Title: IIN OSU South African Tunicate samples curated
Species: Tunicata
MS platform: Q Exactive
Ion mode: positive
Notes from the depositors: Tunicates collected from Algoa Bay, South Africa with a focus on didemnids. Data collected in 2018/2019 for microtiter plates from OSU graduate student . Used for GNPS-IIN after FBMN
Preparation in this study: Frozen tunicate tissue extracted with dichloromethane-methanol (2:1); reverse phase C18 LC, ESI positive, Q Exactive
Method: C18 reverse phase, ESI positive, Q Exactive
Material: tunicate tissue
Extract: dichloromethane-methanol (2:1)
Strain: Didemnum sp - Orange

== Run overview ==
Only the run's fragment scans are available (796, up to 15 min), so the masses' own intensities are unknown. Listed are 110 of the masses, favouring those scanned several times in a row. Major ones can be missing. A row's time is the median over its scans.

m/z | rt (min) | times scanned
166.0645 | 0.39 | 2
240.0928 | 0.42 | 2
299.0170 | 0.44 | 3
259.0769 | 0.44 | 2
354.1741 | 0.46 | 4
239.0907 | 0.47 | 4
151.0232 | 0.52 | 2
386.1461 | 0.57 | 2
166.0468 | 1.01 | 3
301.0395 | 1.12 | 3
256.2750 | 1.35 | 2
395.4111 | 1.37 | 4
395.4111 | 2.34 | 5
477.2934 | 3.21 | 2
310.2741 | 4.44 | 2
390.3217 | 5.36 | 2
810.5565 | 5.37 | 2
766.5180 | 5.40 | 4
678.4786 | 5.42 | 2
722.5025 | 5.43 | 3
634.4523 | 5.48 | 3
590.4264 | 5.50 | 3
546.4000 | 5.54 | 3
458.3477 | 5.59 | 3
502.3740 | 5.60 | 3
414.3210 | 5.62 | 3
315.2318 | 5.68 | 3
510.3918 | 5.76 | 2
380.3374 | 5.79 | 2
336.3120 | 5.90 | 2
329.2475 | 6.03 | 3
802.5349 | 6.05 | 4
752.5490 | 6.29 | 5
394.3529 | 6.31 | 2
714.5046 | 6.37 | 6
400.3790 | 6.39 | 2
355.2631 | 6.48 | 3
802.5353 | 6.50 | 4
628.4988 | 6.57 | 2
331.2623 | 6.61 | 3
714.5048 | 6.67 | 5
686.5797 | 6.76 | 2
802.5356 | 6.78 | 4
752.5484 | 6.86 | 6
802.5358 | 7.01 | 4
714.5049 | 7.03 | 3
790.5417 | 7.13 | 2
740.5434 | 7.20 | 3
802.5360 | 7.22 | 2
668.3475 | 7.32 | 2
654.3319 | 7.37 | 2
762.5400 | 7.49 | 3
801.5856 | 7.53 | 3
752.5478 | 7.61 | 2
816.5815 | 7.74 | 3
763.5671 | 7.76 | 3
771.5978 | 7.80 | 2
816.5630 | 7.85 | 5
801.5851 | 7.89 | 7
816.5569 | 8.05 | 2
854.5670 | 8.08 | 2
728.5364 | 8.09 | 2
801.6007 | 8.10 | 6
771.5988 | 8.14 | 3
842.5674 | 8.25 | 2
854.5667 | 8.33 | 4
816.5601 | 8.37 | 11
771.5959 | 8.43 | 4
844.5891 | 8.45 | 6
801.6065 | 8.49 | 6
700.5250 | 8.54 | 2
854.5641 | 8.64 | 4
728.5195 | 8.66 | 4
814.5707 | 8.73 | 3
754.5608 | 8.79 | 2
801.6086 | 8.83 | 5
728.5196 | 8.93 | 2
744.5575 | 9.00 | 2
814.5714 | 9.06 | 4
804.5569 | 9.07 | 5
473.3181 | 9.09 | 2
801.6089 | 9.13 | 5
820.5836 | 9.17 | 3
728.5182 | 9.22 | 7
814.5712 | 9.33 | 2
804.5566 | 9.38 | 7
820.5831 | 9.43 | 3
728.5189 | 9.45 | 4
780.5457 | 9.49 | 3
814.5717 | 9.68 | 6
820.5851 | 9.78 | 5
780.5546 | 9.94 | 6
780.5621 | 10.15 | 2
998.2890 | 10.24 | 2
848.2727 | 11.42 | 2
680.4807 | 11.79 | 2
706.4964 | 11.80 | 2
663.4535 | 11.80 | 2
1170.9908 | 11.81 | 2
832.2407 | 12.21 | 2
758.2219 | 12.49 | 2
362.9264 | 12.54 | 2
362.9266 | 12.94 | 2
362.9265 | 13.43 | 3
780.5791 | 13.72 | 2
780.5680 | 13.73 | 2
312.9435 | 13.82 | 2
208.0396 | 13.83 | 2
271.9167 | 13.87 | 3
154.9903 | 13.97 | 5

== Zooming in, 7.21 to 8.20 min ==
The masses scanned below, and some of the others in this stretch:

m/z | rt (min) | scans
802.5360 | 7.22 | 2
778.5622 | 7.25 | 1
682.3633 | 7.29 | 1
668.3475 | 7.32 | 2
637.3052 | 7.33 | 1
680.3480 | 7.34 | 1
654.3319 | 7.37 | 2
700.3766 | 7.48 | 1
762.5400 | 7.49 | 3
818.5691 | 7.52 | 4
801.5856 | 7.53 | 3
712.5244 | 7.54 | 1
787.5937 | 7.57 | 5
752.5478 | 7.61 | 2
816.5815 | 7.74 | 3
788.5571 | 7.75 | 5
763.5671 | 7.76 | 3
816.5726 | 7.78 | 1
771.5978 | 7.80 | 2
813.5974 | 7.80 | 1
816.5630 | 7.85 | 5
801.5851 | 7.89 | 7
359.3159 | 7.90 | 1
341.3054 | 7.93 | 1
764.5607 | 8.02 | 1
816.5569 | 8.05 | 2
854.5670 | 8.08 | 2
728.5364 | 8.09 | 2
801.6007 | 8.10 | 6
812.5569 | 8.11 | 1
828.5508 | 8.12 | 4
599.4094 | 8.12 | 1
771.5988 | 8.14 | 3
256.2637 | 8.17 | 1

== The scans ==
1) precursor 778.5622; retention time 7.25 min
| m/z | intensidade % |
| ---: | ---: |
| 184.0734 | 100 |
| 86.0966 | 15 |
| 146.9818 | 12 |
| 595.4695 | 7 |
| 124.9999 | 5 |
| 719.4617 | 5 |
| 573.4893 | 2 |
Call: Tentatively the lipid PC 33:1;O2 (C41H80NO10P, [M+H]+).
Annotated peaks:
86.0966 C5H12N+
124.9999 C2H6O4P+
184.0734 C5H15NO4P+

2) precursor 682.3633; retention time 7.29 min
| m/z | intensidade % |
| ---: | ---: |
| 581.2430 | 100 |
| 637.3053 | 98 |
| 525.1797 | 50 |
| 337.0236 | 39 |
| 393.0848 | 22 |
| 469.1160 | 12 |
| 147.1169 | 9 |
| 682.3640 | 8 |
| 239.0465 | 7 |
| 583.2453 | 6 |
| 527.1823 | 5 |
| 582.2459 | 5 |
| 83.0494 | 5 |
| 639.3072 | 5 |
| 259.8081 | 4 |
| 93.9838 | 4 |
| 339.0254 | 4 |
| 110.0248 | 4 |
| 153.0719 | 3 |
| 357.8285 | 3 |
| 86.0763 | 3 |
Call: Neutral losses: C2H7N to 637.3053. Small ions: 147.1169 C11H15+. Formula candidates: C35H56NO10S+ 0.11.

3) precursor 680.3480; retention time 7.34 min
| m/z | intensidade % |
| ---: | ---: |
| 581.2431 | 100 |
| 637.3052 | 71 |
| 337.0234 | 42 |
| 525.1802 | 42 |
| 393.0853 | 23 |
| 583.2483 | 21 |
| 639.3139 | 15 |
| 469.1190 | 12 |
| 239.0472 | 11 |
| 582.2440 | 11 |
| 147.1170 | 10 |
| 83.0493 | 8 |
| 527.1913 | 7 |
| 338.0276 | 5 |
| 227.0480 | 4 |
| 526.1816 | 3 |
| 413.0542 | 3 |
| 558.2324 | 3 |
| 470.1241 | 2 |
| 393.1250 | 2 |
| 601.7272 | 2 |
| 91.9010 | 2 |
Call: Small ions: 147.1170 C11H15+, 83.0493 C5H7O+.

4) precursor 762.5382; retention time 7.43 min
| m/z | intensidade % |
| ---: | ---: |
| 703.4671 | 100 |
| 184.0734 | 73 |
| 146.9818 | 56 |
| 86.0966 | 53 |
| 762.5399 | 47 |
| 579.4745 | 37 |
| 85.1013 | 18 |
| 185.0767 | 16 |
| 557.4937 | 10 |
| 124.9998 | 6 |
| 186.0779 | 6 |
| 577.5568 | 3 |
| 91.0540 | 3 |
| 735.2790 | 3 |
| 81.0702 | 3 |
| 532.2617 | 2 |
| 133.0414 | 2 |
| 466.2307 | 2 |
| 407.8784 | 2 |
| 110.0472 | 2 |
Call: Neutral losses: C3H9N to 703.4671. Small ions: 86.0966 C5H12N+, 85.1013 C6H13+.

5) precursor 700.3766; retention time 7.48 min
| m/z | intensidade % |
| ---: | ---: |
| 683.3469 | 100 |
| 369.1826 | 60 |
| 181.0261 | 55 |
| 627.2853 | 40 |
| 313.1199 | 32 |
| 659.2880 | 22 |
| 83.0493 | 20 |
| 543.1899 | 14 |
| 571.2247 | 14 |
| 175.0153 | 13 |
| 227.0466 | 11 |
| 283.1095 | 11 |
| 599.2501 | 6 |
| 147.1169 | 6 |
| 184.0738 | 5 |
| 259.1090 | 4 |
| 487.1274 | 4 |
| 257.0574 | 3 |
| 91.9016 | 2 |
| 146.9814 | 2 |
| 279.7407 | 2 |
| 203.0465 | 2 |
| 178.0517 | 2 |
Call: Neutral losses: NH3 to 683.3469. Formula candidates: C41H54ClF3NO3+ 0.70. Under C41H54ClF3NO3+: fragments: 683.3469 C41H51ClF3O3+, 627.2853 C37H43ClF3O3+, 599.2501 C35H39ClF3O3+, 571.2247 C33H35ClF3O3+, 543.1899 C31H31ClF3O3+, 369.1826 C24H24F3+, 313.1199 C20H16F3+, 283.1095 C15H20ClO3+, 227.0466 C11H12ClO3+, 181.0261 C10H4F3+, 175.0153 C7H8ClO3+, 147.1169 C11H15+, 83.0493 C5H7O+.

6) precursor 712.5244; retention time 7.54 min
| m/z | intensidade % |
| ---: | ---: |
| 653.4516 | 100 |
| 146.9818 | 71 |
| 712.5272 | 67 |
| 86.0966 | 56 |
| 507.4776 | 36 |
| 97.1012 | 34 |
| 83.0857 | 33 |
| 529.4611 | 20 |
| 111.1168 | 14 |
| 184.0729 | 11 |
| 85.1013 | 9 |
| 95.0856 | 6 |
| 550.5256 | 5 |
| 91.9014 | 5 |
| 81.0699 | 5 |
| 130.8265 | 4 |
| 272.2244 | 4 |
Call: Likely formula C38H76NO7P ([M+Na]+, ion C38H76NNaO7P+).
Annotated peaks:
81.0699 C6H9+
83.0857 C6H11+
85.1013 C6H13+
86.0966 C5H12N+
95.0856 C7H11+
97.1012 C7H13+
111.1168 C8H15+
146.9818 C2H5NaO4P+
653.4516 C35H67NaO7P+ (C3H9N lost)
712.5272 C38H76NNaO7P+ (precursor)

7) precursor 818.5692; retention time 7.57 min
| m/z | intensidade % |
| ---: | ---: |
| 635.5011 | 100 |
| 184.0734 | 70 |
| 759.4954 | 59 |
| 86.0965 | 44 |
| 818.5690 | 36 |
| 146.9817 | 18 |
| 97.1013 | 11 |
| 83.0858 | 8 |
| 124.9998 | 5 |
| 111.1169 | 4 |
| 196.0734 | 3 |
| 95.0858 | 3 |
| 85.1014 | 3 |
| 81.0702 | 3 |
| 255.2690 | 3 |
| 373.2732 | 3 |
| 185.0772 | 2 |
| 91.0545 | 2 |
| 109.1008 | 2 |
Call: Likely formula C45H82NO8P ([M+Na]+, ion C45H82NNaO8P+). Likely class: Glycerophospholipids.
Annotated peaks:
83.0858 C6H11+
86.0965 C5H12N+
97.1013 C7H13+
146.9817 C2H5NaO4P+
759.4954 C42H73NaO8P+ (C3H9N lost)
818.5690 C45H82NNaO8P+ (precursor)

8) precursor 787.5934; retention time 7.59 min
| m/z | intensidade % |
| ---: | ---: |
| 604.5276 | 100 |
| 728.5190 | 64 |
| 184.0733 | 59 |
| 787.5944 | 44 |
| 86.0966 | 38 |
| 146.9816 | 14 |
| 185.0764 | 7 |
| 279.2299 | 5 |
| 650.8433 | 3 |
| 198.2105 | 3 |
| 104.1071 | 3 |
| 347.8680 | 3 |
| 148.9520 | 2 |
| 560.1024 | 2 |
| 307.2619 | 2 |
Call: Neutral losses: C3H9N to 728.5190. Small ions: 86.0966 C5H12N+.

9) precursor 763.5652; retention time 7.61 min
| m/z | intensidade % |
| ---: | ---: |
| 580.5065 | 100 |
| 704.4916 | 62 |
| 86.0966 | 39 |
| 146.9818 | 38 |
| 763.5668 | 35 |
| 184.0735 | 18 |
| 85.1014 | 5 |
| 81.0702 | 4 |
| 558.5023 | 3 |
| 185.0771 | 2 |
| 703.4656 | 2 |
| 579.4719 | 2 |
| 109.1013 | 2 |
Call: Neutral losses: C3H9N to 704.4916. Small ions: 86.0966 C5H12N+, 85.1014 C6H13+.

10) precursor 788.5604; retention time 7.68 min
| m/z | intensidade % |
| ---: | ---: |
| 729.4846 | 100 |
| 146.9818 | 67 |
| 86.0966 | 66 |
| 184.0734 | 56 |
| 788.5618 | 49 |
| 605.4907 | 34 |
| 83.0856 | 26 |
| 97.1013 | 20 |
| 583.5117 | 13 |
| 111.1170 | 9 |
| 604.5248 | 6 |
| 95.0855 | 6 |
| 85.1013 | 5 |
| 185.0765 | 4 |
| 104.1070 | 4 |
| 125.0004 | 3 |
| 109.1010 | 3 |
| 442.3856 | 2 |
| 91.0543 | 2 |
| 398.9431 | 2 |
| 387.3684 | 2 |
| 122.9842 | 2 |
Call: Likely formula C44H80NO7P ([M+Na]+, ion C44H80NNaO7P+). Likely class: Glycerophospholipids.
Annotated peaks:
83.0856 C6H11+
85.1013 C6H13+
86.0966 C5H12N+
95.0855 C7H11+
97.1013 C7H13+
111.1170 C8H15+
146.9818 C2H5NaO4P+
729.4846 C41H71NaO7P+ (C3H9N lost)
788.5618 C44H80NNaO7P+ (precursor)

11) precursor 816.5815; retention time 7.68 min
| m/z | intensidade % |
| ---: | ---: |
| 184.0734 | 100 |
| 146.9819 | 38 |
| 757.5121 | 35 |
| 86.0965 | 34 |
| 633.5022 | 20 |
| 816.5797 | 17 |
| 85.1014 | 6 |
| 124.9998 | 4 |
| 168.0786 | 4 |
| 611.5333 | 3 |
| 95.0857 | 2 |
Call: Small ions: 86.0965 C5H12N+, 85.1014 C6H13+.

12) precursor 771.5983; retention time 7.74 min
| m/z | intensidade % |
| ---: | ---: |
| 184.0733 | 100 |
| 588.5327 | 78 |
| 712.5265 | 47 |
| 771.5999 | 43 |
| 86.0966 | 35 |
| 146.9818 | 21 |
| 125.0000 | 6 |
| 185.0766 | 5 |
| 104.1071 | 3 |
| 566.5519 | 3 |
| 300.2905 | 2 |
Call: Tentative composition C41H85N2NaO7P+.
Annotated peaks:
86.0966 C5H12N+
146.9818 C2H5NaO4P+
712.5265 C38H76NNaO7P+ (C3H9N lost)
771.5999 C41H85N2NaO7P+ (precursor)

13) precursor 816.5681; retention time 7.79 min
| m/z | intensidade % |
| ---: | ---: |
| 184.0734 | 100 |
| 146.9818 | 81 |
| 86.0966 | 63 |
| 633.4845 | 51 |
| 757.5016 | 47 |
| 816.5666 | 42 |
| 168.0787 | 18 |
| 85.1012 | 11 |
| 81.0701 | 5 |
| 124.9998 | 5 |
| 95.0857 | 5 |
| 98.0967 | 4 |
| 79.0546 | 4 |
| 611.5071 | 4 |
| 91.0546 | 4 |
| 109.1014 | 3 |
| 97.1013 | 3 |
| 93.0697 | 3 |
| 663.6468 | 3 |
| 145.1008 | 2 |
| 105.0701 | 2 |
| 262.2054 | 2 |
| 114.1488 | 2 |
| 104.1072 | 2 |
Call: Small ions: 86.0966 C5H12N+, 85.1012 C6H13+, 81.0701 C6H9+.

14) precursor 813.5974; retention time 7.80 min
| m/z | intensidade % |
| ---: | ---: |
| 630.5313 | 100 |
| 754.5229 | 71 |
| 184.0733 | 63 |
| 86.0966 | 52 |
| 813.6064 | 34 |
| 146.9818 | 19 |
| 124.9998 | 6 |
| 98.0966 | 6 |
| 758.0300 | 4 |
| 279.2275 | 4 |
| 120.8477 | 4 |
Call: Neutral losses: C3H9N to 754.5229. Small ions: 98.0966 C6H12N+, 86.0966 C5H12N+.

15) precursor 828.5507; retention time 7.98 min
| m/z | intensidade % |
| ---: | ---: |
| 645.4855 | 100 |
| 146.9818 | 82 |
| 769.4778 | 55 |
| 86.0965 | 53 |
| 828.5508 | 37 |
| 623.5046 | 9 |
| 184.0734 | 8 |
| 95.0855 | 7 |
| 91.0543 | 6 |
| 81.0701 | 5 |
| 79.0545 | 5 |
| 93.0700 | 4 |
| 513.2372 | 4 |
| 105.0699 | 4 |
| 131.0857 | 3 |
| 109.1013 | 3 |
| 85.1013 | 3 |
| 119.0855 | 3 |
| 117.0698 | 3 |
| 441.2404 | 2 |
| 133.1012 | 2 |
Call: Likely formula C46H80NO8P ([M+Na]+, ion C46H80NNaO8P+). Likely class: Glycerophospholipids.
Annotated peaks:
79.0545 C6H7+
81.0701 C6H9+
86.0965 C5H12N+
91.0543 C7H7+
93.0700 C7H9+
95.0855 C7H11+
146.9818 C2H5NaO4P+
769.4778 C43H71NaO8P+ (C3H9N lost)
828.5508 C46H80NNaO8P+ (precursor)

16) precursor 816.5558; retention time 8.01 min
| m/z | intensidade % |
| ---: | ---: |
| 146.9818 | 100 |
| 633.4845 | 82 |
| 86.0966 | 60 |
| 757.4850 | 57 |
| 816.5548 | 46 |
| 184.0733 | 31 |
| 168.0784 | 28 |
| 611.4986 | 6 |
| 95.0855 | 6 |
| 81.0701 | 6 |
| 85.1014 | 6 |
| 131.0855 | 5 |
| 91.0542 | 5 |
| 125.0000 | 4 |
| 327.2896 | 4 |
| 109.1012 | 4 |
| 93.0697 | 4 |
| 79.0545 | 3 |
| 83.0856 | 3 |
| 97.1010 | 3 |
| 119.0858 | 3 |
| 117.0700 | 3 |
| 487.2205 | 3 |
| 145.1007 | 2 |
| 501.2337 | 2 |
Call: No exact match. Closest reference: PC 36:4 ([M+Na]+ 804.5514), shifted by +12.0000 (+C). (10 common, 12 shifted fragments) Ion C45H80NNaO8P+, neutral C45H80NO8P. Treat the relationship as a lead only.
Annotated peaks:
79.0545 C6H7+
81.0701 C6H9+
83.0856 C6H11+
86.0966 C5H12N+
91.0542 C7H7+
93.0697 C7H9+
95.0855 C7H11+
97.1010 C7H13+
109.1012 C8H13+
117.0700 C9H9+
119.0858 C9H11+
131.0855 C10H11+
145.1007 C11H13+
146.9818 C2H5NaO4P+
816.5548 C45H80NNaO8P+ (precursor)

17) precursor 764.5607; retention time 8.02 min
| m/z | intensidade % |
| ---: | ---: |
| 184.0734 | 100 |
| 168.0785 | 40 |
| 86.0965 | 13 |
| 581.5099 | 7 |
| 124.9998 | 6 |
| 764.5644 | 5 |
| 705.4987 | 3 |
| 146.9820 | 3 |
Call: Likely the lipid PC O-36:6 (C44H78NO7P, [M+H]+).
Annotated peaks:
86.0965 C5H12N+
124.9998 C2H6O4P+
168.0785 C5H15NO3P+
184.0734 C5H15NO4P+
581.5099 C43H65+
764.5644 C44H79NO7P+ (precursor)

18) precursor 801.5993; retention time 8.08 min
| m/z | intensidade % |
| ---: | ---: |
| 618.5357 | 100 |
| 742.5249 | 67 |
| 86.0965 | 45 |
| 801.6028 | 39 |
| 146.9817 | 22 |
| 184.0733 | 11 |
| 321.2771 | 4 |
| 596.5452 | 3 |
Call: Neutral losses: C3H9N to 742.5249. Small ions: 86.0965 C5H12N+.

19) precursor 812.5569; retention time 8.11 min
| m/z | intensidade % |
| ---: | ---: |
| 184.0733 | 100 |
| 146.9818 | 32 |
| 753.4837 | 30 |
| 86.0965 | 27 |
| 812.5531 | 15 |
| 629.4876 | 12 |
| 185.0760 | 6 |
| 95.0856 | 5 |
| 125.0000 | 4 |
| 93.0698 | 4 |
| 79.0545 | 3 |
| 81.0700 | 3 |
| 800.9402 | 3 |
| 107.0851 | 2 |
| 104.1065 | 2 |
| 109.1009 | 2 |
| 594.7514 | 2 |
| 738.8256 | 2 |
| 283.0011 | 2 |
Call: Neutral losses: C3H9N to 753.4837. Small ions: 86.0965 C5H12N+.

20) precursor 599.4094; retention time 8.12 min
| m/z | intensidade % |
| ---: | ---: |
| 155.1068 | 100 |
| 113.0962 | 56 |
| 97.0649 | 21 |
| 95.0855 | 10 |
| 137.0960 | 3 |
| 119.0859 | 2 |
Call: Tentative composition C40H55O4+.
Annotated peaks:
95.0855 C7H11+
97.0649 C6H9O+
113.0962 C7H13O+
155.1068 C9H15O2+

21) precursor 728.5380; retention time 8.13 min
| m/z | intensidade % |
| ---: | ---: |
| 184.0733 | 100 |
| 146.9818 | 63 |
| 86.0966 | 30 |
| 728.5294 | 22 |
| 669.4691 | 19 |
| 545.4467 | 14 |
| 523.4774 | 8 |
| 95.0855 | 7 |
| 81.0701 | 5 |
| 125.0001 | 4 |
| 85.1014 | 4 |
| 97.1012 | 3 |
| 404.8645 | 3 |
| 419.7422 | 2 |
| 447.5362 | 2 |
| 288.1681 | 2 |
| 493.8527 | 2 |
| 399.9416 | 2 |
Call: Small ions: 95.0855 C7H11+, 86.0966 C5H12N+, 81.0701 C6H9+.

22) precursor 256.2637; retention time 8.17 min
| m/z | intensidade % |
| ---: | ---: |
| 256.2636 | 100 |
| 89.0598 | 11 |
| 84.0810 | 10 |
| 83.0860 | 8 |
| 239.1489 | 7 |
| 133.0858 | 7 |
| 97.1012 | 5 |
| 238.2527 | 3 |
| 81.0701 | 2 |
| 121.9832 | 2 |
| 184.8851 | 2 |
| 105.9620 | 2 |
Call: Tentative composition C16H34NO+.

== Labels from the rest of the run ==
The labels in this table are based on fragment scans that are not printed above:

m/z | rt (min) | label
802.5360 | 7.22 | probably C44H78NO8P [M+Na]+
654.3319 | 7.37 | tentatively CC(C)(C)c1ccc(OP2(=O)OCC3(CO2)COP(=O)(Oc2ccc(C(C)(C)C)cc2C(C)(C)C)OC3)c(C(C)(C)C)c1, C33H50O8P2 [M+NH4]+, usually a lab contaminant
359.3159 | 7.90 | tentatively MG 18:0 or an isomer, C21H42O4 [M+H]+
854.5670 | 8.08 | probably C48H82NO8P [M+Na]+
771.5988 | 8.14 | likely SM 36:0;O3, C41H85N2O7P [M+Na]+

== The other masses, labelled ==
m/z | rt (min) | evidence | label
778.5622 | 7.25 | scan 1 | tentatively PC 33:1;O2, C41H80NO10P [M+H]+
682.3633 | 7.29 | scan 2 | unlabelled
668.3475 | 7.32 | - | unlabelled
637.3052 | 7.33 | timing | probably [M+H]+ of the molecule that gives 654.3319 (C33H50O8P2), usually a lab contaminant
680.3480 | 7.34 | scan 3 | unlabelled
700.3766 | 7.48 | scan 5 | unlabelled
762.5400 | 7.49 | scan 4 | unlabelled
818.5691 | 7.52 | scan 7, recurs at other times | probably C45H82NO8P [M+Na]+ (perhaps background, or a peak's tail)
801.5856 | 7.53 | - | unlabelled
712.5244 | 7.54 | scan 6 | probably C38H76NO7P [M+Na]+
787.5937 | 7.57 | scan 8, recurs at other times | unlabelled (perhaps background, or a peak's tail)
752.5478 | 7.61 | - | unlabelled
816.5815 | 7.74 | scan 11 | unlabelled
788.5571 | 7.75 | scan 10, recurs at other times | probably C44H80NO7P [M+Na]+ (perhaps background, or a peak's tail)
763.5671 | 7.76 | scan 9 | unlabelled
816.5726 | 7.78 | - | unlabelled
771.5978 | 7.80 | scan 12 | tentatively C41H85N2NaO7P+
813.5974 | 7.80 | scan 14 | unlabelled
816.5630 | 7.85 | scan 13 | unlabelled
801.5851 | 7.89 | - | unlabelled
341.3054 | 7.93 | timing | probably [M+H-H2O]+ of the molecule that gives 359.3159 (tentatively MG 18:0 or an isomer)
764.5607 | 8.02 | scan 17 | likely PC O-36:6, C44H78NO7P [M+H]+
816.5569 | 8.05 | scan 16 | probably C45H80NO8P [M+Na]+
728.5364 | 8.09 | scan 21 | unlabelled
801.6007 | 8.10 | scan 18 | unlabelled
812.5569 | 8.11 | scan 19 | unlabelled
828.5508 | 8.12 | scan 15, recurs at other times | probably C46H80NO8P [M+Na]+ (perhaps background, or a peak's tail)
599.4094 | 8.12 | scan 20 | tentatively C40H55O4+
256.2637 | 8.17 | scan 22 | tentatively C16H34NO+

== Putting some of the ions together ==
- At 7.37 min, 2 masses probably come from one molecule, tentatively CC(C)(C)c1ccc(OP2(=O)OCC3(CO2)COP(=O)(Oc2ccc(C(C)(C)C)cc2C(C)(C)C)OC3)c(C(C)(C)C)c1 (C33H50O8P2), usually a lab contaminant: 654.3319 [M+NH4]+ and 637.3052 [M+H]+.
- At 7.90 min, 2 masses probably come from one molecule, tentatively MG 18:0 or an isomer (C21H42O4): 359.3159 [M+H]+ and 341.3054 [M+H-H2O]+.